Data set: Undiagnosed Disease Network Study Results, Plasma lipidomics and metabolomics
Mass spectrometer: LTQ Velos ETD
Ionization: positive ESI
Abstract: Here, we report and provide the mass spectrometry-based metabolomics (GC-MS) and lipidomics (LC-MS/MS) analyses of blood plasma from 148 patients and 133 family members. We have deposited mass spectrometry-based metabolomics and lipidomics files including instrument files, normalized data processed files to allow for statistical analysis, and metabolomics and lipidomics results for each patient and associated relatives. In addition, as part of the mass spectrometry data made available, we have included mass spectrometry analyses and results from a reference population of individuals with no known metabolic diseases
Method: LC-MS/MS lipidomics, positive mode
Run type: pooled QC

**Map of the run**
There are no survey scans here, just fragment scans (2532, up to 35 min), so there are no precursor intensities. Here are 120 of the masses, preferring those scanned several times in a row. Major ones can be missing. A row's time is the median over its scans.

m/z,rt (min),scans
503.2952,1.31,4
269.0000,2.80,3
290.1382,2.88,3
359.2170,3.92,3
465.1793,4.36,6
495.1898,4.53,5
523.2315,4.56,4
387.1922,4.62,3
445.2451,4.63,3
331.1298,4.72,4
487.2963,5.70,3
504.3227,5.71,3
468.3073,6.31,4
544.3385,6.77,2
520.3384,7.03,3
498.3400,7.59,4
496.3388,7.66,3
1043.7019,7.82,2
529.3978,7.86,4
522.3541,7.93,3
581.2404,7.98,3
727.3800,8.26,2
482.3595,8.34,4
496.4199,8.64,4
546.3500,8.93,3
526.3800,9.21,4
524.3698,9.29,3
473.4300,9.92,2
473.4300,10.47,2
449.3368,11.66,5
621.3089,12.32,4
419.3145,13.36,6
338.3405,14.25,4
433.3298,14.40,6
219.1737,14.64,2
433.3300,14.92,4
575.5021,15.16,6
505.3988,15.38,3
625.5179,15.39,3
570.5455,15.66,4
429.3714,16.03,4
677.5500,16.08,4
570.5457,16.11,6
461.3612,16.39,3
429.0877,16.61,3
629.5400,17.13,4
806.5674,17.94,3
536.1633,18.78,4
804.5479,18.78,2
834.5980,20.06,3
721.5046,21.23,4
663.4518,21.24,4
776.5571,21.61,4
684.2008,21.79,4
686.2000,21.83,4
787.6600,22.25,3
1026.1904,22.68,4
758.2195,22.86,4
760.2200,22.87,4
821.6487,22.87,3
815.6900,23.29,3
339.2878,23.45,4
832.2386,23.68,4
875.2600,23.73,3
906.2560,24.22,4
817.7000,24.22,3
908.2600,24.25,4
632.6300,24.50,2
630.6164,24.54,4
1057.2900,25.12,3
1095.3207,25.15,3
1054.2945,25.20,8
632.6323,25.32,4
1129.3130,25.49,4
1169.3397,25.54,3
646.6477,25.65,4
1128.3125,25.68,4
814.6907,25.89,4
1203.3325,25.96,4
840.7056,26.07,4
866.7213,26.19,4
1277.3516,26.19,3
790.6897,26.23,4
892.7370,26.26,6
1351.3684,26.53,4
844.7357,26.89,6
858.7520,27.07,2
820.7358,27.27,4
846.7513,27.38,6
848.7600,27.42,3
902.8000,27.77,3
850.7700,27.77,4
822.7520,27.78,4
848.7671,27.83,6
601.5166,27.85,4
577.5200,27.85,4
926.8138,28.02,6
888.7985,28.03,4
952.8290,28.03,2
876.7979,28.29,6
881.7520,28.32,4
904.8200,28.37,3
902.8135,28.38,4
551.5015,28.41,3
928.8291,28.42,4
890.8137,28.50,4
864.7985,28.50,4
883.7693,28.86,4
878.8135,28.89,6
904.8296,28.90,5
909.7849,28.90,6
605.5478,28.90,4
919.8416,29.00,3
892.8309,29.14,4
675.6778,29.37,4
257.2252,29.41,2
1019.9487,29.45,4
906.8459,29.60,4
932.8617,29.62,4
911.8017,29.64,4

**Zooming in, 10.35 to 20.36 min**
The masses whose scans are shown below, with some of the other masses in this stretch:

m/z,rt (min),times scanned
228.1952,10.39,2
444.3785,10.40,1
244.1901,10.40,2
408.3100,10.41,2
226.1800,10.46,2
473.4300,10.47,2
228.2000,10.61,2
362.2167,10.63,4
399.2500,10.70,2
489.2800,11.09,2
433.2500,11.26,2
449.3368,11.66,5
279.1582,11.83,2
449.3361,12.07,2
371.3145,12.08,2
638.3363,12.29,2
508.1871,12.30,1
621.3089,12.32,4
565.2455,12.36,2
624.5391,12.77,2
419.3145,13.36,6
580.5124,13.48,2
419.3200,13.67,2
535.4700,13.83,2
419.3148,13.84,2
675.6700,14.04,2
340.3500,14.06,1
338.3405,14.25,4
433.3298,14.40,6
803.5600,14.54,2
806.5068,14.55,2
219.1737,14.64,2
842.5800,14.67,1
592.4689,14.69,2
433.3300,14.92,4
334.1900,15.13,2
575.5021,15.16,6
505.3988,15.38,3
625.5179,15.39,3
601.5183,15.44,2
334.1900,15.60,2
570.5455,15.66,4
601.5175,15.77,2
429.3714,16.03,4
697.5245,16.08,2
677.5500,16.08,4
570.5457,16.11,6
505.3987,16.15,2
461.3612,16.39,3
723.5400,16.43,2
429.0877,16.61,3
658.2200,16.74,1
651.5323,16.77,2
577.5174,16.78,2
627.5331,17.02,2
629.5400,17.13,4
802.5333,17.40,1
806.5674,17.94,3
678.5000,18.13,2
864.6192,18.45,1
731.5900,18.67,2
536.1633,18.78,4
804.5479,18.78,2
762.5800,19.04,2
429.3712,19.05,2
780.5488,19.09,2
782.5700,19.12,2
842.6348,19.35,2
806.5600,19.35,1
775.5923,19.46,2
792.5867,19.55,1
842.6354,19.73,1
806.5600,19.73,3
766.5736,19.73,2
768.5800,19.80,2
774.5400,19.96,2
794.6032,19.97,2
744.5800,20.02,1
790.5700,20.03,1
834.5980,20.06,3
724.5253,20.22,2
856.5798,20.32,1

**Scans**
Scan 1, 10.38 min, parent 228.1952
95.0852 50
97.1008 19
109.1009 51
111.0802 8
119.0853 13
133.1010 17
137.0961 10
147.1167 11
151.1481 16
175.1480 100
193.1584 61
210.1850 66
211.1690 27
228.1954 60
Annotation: The ion is C13H26NO2+. Likely class: Fatty Acyls.
Peaks:
  95.0852 = C7H11+ loss of C6H15NO2
  97.1008 = C7H13+ loss of C6H13NO2
  109.1009 = C8H13+ loss of C5H13NO2
  111.0802 = C7H11O+ loss of C6H15NO
  119.0853 = C9H11+
  133.1010 = C10H13+
  147.1167 = C11H15+
  151.1481 = C11H19+ loss of C2H7NO2
  175.1480 = C13H19+ loss of 2 H2O + NH3
  193.1584 = C13H21O+ loss of H2O + NH3
  210.1850 = C13H24NO+ loss of H2O
  211.1690 = C13H23O2+ loss of NH3
  228.1954 = C13H26NO2+ (precursor)

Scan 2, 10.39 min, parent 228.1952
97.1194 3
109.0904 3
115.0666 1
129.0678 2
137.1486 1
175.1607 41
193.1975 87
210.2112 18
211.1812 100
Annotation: The ion is C13H26NO2+. Much of the strong signal is not assigned to this ion.

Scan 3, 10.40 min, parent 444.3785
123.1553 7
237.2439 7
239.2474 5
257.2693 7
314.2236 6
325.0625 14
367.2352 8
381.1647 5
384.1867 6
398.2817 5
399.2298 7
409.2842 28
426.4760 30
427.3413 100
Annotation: Reads as siloxane background ion. A better scan would help confirm this.

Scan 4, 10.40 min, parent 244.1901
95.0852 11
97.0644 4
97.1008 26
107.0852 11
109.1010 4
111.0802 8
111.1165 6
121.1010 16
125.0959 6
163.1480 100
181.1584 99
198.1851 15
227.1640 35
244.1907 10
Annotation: The ion is C13H26NO3+.
Peaks:
  95.0852 = C7H11+ loss of C6H15NO3
  97.0644 = C6H9O+ loss of C7H17NO2
  97.1008 = C7H13+ loss of C6H13NO3
  107.0852 = C8H11+
  111.0802 = C7H11O+ loss of C6H15NO2
  111.1165 = C8H15+ loss of C5H11NO3
  121.1010 = C9H13+
  125.0959 = C8H13O+ loss of C5H13NO2
  163.1480 = C12H19+
  181.1584 = C12H21O+ loss of CH5NO2
  198.1851 = C12H24NO+ loss of CH2O2
  227.1640 = C13H23O3+ loss of NH3
  244.1907 = C13H26NO3+ (precursor)

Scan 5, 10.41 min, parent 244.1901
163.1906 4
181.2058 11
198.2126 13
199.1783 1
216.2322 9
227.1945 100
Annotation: The ion is C13H26NO3+. A better scan would help confirm this. Much of the strong signal is not assigned to this ion.

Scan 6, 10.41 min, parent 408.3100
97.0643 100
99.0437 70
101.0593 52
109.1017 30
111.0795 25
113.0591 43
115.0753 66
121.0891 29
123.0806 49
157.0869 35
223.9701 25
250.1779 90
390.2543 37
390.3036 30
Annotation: The ion is C24H42NO4+.
Peaks:
  97.0643 = C6H9O+
  99.0437 = C5H7O2+
  101.0593 = C5H9O2+
  109.1017 = C8H13+
  111.0795 = C7H11O+
  113.0591 = C6H9O2+
  115.0753 = C6H11O2+
  121.0891 = C8H11N+•
  123.0806 = C8H11O+

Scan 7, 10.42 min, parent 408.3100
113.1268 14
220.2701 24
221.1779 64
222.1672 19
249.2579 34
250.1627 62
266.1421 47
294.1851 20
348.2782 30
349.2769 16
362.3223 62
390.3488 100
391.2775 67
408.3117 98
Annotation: Best ion formula, uncertain: C24H42NO4+.

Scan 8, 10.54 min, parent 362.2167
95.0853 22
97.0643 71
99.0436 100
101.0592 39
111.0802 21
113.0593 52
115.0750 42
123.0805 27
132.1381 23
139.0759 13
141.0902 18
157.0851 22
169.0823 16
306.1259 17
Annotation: The ion is C17H32NO7+.
Peaks:
  95.0853 = C7H11+
  97.0643 = C6H9O+
  99.0436 = C5H7O2+
  101.0592 = C5H9O2+
  111.0802 = C7H11O+
  113.0593 = C6H9O2+
  115.0750 = C6H11O2+
  123.0805 = C8H11O+
  139.0759 = C8H11O2+
  141.0902 = C8H13O2+
  157.0851 = C8H13O3+

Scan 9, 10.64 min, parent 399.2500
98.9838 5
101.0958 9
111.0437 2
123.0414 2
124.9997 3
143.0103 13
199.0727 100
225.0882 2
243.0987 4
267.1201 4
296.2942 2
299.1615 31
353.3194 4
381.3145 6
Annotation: [M+H]+ of C18H39O7P. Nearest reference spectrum Tri(butoxyethyl)phosphate, CCCCOCCOP(=O)(OCCOCCCC)OCCOCCCC; the fit is partial, so an isomer is as likely.
Peaks:
  98.9838 = H4O4P+
  101.0958 = C6H13O+
  124.9997 = C2H6O4P+
  143.0103 = C2H8O5P+
  199.0727 = C6H16O5P+
  225.0882 = C8H18O5P+ loss of C10H22O2
  243.0987 = C8H20O6P+ loss of C10H20O
  299.1615 = C12H28O6P+ loss of C6H12O

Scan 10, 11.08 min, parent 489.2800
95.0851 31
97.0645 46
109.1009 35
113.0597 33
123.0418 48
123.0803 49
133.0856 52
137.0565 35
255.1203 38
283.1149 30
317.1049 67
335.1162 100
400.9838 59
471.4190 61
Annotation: By mass alone: 133.0856 C6H13O3+, 123.0803 C8H11O+, 113.0597 C6H9O2+, 109.1009 C8H13+, 97.0645 C6H9O+, 95.0851 C7H11+. No confident formula. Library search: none.

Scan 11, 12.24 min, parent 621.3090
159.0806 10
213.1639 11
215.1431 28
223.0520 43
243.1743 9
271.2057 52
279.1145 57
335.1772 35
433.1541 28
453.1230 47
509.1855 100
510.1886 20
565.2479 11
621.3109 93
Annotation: Likely formula C33H50O7P2 ([M+H]+, ion C33H51O7P2+). Likely class: Benzene and substituted derivatives.
Peaks:
  159.0806 = C11H11O+
  213.1639 = C16H21+
  215.1431 = C15H19O+
  223.0520 = C11H12O3P+
  243.1743 = C17H23O+
  271.2057 = C19H27O+
  279.1145 = C15H20O3P+
  433.1541 = C19H31O7P2+ loss of C14H20
  453.1230 = C21H27O7P2+ loss of C12H24
  509.1855 = C25H35O7P2+ loss of C8H16
  565.2479 = C29H43O7P2+ loss of C4H8
  621.3109 = C33H51O7P2+ (precursor)

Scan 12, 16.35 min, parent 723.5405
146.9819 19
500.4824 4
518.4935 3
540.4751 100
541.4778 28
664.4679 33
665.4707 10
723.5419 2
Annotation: Tentatively the lipid SM 34:2;O2 (C39H77N2O6P, [M+Na]+).
Peaks:
  146.9819 = C2H5NaO4P+
  664.4679 = C36H68NNaO6P+ loss of C3H9N
  723.5419 = C39H77N2NaO6P+ (precursor)

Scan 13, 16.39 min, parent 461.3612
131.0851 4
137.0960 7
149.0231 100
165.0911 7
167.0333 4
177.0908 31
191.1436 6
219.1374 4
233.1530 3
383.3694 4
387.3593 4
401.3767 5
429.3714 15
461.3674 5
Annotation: Best ion formula, uncertain: C29H49O4+.
Peaks:
  137.0960 = C9H13O+
  149.0231 = C8H5O3+
  165.0911 = C10H13O2+
  167.0333 = C8H7O4+
  177.0908 = C11H13O2+
  191.1436 = C13H19O+

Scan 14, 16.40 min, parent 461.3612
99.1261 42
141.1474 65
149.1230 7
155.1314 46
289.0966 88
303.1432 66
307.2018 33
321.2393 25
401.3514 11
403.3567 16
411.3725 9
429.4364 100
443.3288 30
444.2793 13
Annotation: Best ion formula, uncertain: C29H49O4+. A better scan would help confirm this. Much of the strong signal is not assigned to this ion.

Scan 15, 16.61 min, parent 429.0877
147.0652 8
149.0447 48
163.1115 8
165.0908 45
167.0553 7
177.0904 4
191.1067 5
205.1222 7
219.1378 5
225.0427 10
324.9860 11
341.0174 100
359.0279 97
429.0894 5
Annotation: Reads as siloxane background ion.

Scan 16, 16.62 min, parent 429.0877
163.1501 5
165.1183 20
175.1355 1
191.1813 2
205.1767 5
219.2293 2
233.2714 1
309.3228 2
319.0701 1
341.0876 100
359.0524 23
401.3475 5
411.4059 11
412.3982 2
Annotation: Reads as siloxane background ion. A better scan would help confirm this.

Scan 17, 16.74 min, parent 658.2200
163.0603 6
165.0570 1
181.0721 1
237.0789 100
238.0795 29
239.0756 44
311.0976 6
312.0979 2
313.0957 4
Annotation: Formula candidates: C29H37N3NaO13+, score 0.12. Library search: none.

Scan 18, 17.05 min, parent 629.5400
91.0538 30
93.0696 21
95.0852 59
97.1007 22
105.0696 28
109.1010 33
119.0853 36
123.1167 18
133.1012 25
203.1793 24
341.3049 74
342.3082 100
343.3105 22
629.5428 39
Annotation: Best ion formula, uncertain: C41H71O4+. What was isolated is the M+2 isotope of that ion.

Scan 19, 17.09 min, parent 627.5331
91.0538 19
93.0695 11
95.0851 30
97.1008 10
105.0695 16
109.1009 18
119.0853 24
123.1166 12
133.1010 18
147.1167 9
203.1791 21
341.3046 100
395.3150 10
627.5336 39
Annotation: Best ion formula, uncertain: C41H71O4+.
Peaks:
  91.0538 = C7H7+
  93.0695 = C7H9+
  95.0851 = C7H11+
  97.1008 = C7H13+
  105.0695 = C8H9+
  109.1009 = C8H13+
  119.0853 = C9H11+
  123.1166 = C9H15+
  133.1010 = C10H13+
  147.1167 = C11H15+
  203.1791 = C15H23+
  341.3046 = C21H41O3+
  395.3150 = C24H43O4+
  627.5336 = C41H71O4+ (precursor)

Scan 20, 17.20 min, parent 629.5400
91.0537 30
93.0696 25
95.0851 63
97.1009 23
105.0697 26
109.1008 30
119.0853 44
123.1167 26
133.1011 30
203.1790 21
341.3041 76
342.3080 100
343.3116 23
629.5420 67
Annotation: By mass alone: 133.1011 C10H13+, 123.1167 C9H15+, 119.0853 C9H11+, 109.1008 C8H13+, 105.0697 C8H9+, 97.1009 C7H13+, 95.0851 C7H11+, 93.0696 C7H9+, 91.0537 C7H7+. No confident formula. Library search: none.

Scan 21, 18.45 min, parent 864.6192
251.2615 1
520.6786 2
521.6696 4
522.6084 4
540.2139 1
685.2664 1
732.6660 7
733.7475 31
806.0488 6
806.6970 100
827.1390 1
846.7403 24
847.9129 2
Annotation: Best ion formula, uncertain: C46H88NO13+. What was isolated is the M+2 isotope of that ion.

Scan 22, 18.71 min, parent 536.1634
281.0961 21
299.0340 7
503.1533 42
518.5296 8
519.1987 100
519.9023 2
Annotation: Reads as siloxane background ion. A better scan would help confirm this.

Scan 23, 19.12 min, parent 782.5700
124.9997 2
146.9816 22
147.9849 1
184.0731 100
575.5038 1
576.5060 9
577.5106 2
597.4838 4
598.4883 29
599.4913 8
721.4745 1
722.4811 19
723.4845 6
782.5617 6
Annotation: Best ion formula, uncertain: C42H82NNaO8P+. Likely class: Glycerophospholipids.
Peaks:
  146.9816 = C2H5NaO4P+
  782.5617 = C42H82NNaO8P+ (precursor)

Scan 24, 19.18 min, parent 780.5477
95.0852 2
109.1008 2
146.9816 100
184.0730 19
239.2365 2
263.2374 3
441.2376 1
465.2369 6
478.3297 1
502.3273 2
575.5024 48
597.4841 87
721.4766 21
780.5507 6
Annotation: Likely formula C42H80NO8P ([M+Na]+, ion C42H80NNaO8P+).
Peaks:
  146.9816 = C2H5NaO4P+
  465.2369 = C23H39NaO6P+
  721.4766 = C39H71NaO8P+ loss of C3H9N
  780.5507 = C42H80NNaO8P+ (precursor)

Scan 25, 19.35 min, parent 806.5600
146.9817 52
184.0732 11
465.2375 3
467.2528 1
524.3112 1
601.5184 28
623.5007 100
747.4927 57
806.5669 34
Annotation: Best ion formula, uncertain: C44H82NNaO8P+. A better scan would help confirm this.
Peaks:
  146.9817 = C2H5NaO4P+
  747.4927 = C41H73NaO8P+ loss of C3H9N
  806.5669 = C44H82NNaO8P+ (precursor)

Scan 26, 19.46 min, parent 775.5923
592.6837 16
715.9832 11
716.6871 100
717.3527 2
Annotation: Best ion formula, uncertain: C42H84N2O8P+. Much of the strong signal is not assigned to this ion.

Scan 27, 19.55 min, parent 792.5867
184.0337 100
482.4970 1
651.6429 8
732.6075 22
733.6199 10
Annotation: Best ion formula, uncertain: C46H83NO7P+. Much of the strong signal is not assigned to this ion.

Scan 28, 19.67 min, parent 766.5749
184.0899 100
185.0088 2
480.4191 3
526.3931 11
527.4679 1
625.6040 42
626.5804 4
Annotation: Best ion formula, uncertain: C44H81NO7P+. A better scan would help confirm this.

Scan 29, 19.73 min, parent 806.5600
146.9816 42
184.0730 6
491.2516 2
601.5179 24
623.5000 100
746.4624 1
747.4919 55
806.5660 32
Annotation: Tentatively the lipid PC 36:3 (C44H82NO8P, [M+Na]+). A better scan would help confirm this.
Peaks:
  146.9816 = C2H5NaO4P+
  747.4919 = C41H73NaO8P+ loss of C3H9N
  806.5660 = C44H82NNaO8P+ (precursor)

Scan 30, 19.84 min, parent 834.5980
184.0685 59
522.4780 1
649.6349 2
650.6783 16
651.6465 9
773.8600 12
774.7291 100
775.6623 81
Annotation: Best ion formula, uncertain: C48H85NO8P+. Much of the strong signal is not assigned to this ion.

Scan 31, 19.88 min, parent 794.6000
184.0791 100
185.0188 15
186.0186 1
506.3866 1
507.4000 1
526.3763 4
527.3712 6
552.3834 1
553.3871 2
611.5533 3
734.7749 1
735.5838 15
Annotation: Best ion formula, uncertain: C46H85NO7P+. A better scan would help confirm this. Much of the strong signal is not assigned to this ion.

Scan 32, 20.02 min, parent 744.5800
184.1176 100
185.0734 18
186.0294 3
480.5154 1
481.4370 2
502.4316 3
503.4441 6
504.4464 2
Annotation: Best ion formula, uncertain: C42H81NO7P+. What was isolated is the M+2 isotope of that ion.

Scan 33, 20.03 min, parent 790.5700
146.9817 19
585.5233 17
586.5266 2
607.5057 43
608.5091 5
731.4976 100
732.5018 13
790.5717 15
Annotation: Likely formula C44H82NO7P ([M+Na]+, ion C44H82NNaO7P+). Likely class: Glycerophospholipids.
Peaks:
  146.9817 = C2H5NaO4P+
  731.4976 = C41H73NaO7P+ loss of C3H9N
  790.5717 = C44H82NNaO7P+ (precursor)

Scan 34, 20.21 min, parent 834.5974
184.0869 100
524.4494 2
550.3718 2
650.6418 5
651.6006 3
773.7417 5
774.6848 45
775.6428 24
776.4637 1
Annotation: Best ion formula, uncertain: C48H85NO8P+. Likely class: Glycerophospholipids. A better scan would help confirm this.
Peaks:
  184.0869 = C13H12O+•

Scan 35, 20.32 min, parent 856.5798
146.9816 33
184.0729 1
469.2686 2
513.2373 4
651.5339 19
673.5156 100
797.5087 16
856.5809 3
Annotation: Tentatively the lipid PC 40:6 (C48H84NO8P, [M+Na]+).
Peaks:
  146.9816 = C2H5NaO4P+
  797.5087 = C45H75NaO8P+ loss of C3H9N
  856.5809 = C48H84NNaO8P+ (precursor)

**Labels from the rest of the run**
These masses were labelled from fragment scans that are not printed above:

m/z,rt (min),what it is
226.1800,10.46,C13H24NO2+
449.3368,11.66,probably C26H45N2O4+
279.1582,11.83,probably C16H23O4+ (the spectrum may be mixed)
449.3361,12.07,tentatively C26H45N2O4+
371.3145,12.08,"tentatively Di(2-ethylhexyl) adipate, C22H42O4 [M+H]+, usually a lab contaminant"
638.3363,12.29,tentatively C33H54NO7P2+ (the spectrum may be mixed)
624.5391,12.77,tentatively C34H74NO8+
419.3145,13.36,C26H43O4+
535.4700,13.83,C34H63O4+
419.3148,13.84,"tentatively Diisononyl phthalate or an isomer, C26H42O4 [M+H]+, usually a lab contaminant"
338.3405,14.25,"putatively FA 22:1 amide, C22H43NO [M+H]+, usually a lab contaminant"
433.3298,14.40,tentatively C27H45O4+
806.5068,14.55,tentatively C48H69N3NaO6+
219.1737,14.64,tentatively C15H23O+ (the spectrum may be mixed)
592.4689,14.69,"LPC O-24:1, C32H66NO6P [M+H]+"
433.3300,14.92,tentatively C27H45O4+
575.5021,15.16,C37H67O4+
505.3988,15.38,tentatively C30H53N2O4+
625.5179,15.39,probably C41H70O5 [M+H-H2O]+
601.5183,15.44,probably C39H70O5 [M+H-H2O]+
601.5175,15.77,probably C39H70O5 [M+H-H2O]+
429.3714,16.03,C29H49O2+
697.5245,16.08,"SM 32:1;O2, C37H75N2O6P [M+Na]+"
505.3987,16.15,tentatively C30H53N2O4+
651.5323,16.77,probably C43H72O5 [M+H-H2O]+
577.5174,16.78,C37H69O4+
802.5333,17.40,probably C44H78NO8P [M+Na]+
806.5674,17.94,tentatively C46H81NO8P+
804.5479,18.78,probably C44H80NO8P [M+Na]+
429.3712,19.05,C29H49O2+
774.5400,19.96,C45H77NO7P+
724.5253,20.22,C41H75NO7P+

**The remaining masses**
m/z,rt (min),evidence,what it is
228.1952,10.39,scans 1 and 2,C13H26NO2+
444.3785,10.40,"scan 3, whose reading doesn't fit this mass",unknown
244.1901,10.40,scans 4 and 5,C13H26NO3+
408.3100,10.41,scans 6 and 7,C24H42NO4+
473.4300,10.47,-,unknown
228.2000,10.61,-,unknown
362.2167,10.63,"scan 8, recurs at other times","C17H32NO7+ (perhaps background, or a peak's tail)"
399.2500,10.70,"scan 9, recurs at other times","tentatively Tri(butoxyethyl)phosphate or an isomer, C18H39O7P [M+H]+, usually a lab contaminant (perhaps background, or a peak's tail)"
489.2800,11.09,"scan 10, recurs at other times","unknown (perhaps background, or a peak's tail)"
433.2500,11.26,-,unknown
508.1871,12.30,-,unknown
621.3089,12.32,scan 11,probably C33H50O7P2 [M+H]+
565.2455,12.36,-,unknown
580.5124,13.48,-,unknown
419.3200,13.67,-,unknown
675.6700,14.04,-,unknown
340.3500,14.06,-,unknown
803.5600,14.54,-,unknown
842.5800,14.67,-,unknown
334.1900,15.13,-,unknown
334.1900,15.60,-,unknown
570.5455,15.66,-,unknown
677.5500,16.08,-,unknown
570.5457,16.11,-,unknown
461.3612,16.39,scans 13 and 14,tentatively C29H49O4+
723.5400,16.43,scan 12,"tentatively SM 34:2;O2, C39H77N2O6P [M+Na]+"
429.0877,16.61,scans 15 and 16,probably a siloxane background ion
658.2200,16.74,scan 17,unknown
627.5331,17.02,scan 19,tentatively C41H71O4+
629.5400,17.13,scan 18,perhaps an isotope peak of C41H71O4+
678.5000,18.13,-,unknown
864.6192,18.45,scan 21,perhaps an isotope peak of C46H88NO13+
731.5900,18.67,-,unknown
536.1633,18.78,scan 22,probably a siloxane background ion
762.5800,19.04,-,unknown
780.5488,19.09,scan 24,probably C42H80NO8P [M+Na]+
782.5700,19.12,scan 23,tentatively C42H82NNaO8P+
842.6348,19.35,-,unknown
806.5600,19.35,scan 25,tentatively C44H82NNaO8P+
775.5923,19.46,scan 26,tentatively C42H84N2O8P+ (the spectrum may be mixed)
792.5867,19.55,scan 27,tentatively C46H83NO7P+ (the spectrum may be mixed)
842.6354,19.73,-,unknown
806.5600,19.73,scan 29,"tentatively PC 36:3, C44H82NO8P [M+Na]+"
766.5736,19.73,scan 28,tentatively C44H81NO7P+
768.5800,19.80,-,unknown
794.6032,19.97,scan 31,tentatively C46H85NO7P+ (the spectrum may be mixed)
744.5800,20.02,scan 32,perhaps an isotope peak of C42H81NO7P+
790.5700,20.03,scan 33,probably C44H82NO7P [M+Na]+
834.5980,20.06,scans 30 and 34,tentatively C48H85NO8P+ (the spectrum may be mixed)
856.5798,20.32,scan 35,"tentatively PC 40:6, C48H84NO8P [M+Na]+"